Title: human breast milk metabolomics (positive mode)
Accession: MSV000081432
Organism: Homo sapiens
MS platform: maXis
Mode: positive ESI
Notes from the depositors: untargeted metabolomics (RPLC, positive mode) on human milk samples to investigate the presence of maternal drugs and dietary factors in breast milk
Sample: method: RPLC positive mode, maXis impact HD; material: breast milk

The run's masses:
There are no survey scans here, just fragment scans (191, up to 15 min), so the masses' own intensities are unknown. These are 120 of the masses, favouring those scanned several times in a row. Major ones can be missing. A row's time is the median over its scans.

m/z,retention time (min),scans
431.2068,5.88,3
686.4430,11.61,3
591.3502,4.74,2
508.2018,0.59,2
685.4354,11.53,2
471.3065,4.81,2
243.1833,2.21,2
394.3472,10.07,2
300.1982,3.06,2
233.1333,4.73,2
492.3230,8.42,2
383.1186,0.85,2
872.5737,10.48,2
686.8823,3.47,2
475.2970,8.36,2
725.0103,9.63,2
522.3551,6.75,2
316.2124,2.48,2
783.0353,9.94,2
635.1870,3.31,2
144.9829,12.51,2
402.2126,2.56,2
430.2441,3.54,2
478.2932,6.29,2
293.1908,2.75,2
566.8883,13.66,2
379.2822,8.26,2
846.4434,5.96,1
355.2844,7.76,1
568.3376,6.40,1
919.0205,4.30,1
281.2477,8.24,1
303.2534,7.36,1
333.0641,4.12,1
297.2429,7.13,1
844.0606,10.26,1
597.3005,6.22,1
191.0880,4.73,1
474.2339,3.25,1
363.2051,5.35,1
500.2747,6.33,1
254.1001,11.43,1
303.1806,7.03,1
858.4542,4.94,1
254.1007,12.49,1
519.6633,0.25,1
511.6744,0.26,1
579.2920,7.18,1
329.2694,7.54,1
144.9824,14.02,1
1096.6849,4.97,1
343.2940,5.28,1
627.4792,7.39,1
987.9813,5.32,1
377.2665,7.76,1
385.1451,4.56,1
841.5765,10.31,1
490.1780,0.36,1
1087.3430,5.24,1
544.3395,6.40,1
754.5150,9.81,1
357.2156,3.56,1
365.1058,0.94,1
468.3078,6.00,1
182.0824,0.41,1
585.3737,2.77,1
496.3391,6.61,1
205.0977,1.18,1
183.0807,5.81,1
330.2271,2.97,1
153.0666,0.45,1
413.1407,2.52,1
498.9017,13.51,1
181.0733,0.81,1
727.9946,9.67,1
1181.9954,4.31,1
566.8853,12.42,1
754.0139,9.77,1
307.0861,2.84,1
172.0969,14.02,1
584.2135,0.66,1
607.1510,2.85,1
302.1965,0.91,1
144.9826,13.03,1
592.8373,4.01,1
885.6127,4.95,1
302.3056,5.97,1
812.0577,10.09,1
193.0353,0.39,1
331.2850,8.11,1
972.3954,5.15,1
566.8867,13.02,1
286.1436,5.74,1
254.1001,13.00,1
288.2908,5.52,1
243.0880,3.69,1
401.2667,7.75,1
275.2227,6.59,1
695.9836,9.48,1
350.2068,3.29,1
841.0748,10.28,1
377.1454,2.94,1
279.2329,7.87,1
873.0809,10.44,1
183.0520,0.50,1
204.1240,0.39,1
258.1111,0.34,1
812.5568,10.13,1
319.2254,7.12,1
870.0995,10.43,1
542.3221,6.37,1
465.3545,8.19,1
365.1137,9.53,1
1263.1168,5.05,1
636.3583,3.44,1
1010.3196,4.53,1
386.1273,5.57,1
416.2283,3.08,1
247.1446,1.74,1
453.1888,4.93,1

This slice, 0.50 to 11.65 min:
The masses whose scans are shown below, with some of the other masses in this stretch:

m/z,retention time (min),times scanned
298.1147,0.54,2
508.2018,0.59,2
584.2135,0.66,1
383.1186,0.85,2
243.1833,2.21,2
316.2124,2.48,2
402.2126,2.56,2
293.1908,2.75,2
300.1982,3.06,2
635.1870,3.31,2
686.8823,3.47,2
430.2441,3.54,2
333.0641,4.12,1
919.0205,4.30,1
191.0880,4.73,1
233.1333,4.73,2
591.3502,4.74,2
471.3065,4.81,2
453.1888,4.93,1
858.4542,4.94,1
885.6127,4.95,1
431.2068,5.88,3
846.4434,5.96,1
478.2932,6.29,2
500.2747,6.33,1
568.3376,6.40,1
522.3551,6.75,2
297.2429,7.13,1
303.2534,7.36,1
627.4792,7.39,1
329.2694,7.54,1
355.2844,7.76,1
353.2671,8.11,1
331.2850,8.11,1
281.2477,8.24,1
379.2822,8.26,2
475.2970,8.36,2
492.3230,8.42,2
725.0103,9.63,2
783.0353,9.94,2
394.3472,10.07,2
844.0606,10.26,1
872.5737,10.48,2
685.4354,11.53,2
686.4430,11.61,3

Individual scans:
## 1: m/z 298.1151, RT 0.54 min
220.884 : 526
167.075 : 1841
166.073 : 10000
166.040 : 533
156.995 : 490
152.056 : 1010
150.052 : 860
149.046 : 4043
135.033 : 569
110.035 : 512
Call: Ion formula C11H16N5O5+; adduct and structure open. Estimated probability 0.99. Class: Purine nucleosides.
Peaks:
  110.035 C4H4N3O+
  166.073 C6H8N5O+

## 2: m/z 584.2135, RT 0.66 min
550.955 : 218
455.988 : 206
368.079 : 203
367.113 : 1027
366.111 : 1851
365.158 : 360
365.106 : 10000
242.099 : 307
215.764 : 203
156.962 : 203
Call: Candidate ion formulas, none certain: C30H34NO11+ 0.30; C21H39NNaO16+ 0.13.

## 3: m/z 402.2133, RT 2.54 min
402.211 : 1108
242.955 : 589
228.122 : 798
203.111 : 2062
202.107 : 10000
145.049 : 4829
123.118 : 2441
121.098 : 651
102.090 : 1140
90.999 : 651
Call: Likely formula C19H31NO8 ([M+H]+, ion C19H32NO8+). Estimated probability 0.91. Class: Carboxylic acids and derivatives.
Possible structures for C19H31NO8 [M+H]+ (probability):
  CC1(C)CC(OC(=O)CCC(=O)O)CC(C)(C)N1CCOC(=O)CCC(=O)O (in silico) (22%)
  other (78%)
Peaks:
  102.090 C5H12NO+
  123.118 C9H15+
  145.049 C6H9O4+
  202.107 C9H16NO4+
  228.122 C11H18NO4+
  402.211 C19H32NO8+ (precursor)

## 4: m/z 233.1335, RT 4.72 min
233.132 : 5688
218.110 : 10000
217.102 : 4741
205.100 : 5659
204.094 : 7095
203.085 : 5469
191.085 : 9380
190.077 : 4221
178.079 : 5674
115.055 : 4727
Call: Ion formula C18H17+; adduct and structure open. Estimated probability 1.00. Class: Dibenzocycloheptenes.
Peaks:
  115.055 C9H7+
  191.085 C15H11+
  203.085 C16H11+
  205.100 C16H13+
  217.102 C17H13+
  233.132 C18H17+ (precursor)

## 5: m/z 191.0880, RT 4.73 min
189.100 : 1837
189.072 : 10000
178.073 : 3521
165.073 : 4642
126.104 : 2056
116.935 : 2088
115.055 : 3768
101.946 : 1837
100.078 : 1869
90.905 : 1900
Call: Ion formula C15H11+; adduct and structure open. May be an in-source fragment.

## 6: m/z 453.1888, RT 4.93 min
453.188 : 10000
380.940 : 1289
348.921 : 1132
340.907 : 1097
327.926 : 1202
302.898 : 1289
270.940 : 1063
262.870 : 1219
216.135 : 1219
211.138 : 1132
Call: Ion formula probably C24H30NaO7+. Another ion of the same compound would help confirm this. Much of the strong signal is not assigned to this ion.

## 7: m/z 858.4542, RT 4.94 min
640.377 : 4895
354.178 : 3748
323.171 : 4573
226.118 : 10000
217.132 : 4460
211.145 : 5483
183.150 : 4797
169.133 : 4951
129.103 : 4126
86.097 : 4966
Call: Fragments with one fitting formula: 86.097 C5H12N+. Possible markers: 86.097 (leucine or isoleucine immonium).

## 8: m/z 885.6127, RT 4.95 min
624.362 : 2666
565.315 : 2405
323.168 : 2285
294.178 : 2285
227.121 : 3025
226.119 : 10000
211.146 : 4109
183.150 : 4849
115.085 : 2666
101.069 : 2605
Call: Fragments with one fitting formula: 115.085 C5H11N2O+.

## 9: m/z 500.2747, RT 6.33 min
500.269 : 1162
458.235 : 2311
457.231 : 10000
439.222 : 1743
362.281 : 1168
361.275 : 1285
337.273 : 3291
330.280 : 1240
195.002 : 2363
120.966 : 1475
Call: Probably LPE 18:2, C23H44NO7P, as [M+Na]+. Estimated probability 0.76.
Peaks:
  195.002 C3H9NaO6P+
  362.281 C19H41NO3P+
  439.222 C21H37NaO6P+
  457.231 C21H39NaO7P+

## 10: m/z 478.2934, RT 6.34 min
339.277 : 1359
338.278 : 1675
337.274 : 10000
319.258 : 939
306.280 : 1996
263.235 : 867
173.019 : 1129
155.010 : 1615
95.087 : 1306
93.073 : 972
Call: Appears at about the same time as scan 9, and together they fit one molecule, C23H44NO7P, as [M+Na]+ there and [M+H]+ here. [M+H]+ of LPE 18:2, C23H44NO7P (rule-based lipid annotation).
Peaks:
  95.087 C7H11+
  155.010 C3H8O5P+
  263.235 C18H31O+
  306.280 C20H36NO+
  337.274 C21H37O3+

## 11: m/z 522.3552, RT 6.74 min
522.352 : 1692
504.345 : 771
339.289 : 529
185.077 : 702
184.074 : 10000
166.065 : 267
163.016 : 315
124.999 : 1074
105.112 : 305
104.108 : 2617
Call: Level 3: LPC 18:1 | C26H52NO7P | [M+H]+. The chain is known only by its carbons and double bonds.
Peaks:
  104.108 C5H14NO+
  124.999 C2H6O4P+
  184.074 C5H15NO4P+
  339.289 C21H39O3+
  504.345 C26H51NO6P+
  522.352 C26H53NO7P+ (precursor)

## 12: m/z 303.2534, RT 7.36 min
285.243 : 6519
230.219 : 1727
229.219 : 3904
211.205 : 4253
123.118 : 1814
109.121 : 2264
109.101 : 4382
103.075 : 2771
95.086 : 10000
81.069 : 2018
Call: A weak lead: MG 14:0, C17H34O4, [M+H]+. Estimated probability 0.56.
Peaks:
  81.069 C6H9+
  95.086 C7H11+
  103.075 C5H11O2+
  109.101 C8H13+
  123.118 C9H15+
  211.205 C14H27O+
  229.219 C14H29O2+
  285.243 C17H33O3+

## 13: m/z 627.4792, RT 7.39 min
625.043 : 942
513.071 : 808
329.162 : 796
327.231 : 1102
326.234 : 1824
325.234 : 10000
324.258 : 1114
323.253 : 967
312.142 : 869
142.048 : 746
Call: Appears at about the same time as scan 12, and together they fit one molecule, C17H34O4, as [M+H]+ there and [2M+Na]+ here. A weak lead: MG 14:0, C17H34O4, [2M+Na]+. Another ion of the same compound would help confirm this. Estimated probability 0.52.
Peaks:
  323.253 C18H36NaO3+
  325.234 C17H34NaO4+

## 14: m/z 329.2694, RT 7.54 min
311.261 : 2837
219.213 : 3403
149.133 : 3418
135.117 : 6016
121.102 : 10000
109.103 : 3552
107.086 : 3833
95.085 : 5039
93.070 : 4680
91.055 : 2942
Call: Likely formula C19H36O4 ([M+H]+, ion C19H37O4+). Estimated probability 0.93. Class: Glycerolipids.
Peaks:
  91.055 C7H7+
  93.070 C7H9+
  95.085 C7H11+
  107.086 C8H11+
  109.103 C8H13+
  121.102 C9H13+
  135.117 C10H15+
  149.133 C11H17+
  219.213 C16H27+
  311.261 C19H35O3+

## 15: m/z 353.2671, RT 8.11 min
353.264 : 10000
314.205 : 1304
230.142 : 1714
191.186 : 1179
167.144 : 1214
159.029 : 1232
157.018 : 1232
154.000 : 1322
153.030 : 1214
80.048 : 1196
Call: Ion formula C19H38NaO4+; adduct and structure open. Another ion of the same compound would help confirm this. Much of the strong signal is not assigned to this ion.

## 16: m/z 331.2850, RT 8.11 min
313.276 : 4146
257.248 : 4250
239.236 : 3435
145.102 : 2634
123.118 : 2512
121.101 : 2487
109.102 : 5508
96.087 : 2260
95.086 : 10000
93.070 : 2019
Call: Probably MG 16:0, C19H38O4, as [M+H]+. Estimated probability 0.83.
Peaks:
  93.070 C7H9+
  95.086 C7H11+
  109.102 C8H13+
  121.101 C9H13+
  123.118 C9H15+
  145.102 C11H13+
  239.236 C16H31O+
  257.248 C16H33O2+
  313.276 C19H37O3+

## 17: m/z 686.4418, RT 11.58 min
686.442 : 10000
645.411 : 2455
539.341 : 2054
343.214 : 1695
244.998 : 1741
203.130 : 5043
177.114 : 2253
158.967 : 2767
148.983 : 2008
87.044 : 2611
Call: Fragments with one fitting formula: 87.044 C4H7O2+.

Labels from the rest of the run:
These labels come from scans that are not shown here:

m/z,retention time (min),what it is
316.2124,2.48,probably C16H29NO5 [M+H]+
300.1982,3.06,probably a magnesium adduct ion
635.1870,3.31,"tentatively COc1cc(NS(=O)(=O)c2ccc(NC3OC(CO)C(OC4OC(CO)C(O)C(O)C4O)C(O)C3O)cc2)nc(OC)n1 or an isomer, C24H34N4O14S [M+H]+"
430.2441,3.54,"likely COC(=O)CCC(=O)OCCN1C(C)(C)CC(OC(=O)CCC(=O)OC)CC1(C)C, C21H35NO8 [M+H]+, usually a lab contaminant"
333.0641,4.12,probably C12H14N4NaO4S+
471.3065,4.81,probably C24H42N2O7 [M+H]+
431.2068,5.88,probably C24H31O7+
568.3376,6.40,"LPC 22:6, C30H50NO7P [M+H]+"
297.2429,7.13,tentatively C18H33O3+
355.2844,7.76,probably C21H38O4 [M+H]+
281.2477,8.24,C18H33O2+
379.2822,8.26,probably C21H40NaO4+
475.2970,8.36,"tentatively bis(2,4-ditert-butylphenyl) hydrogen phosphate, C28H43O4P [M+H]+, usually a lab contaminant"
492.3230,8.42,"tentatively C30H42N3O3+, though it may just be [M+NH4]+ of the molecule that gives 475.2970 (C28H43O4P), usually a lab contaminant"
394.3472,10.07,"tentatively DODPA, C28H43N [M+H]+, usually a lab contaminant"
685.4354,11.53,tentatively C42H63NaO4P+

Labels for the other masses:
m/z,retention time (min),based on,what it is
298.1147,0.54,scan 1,C11H16N5O5+
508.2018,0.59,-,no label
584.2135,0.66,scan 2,no label
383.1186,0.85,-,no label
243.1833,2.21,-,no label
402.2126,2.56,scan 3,probably C19H31NO8 [M+H]+
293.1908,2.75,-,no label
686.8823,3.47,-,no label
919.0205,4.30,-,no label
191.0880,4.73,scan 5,probably C15H11+
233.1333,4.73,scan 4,C18H17+
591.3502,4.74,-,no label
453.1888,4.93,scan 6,tentatively C24H30NaO7+ (the spectrum may be mixed)
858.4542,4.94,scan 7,no label
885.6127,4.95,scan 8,no label
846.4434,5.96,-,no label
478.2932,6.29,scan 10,"LPE 18:2, C23H44NO7P [M+H]+"
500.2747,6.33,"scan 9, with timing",probably [M+Na]+ of the molecule that gives 478.2932 (LPE 18:2)
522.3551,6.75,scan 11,"LPC 18:1, C26H52NO7P [M+H]+"
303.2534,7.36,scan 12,"tentatively MG 14:0, C17H34O4 [M+H]+"
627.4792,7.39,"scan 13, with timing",probably [2M+Na]+ of the molecule that gives 303.2534 (tentatively MG 14:0)
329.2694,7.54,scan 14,probably C19H36O4 [M+H]+
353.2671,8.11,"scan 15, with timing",probably [M+Na]+ of the molecule that gives 331.2850 (likely MG 16:0)
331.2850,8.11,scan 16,"likely MG 16:0, C19H38O4 [M+H]+"
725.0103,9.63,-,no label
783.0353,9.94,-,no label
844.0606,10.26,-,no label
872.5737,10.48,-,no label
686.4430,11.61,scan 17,no label

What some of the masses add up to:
- At 6.29 min, 2 masses probably come from one molecule, LPE 18:2 (C23H44NO7P): 478.2932 [M+H]+ and 500.2747 [M+Na]+.
- At 7.36 min, 2 masses probably come from one molecule, tentatively MG 14:0 (C17H34O4): 303.2534 [M+H]+ and 627.4792 [2M+Na]+.
- At 8.11 min, 2 masses probably come from one molecule, likely MG 16:0 (C19H38O4): 331.2850 [M+H]+ and 353.2671 [M+Na]+.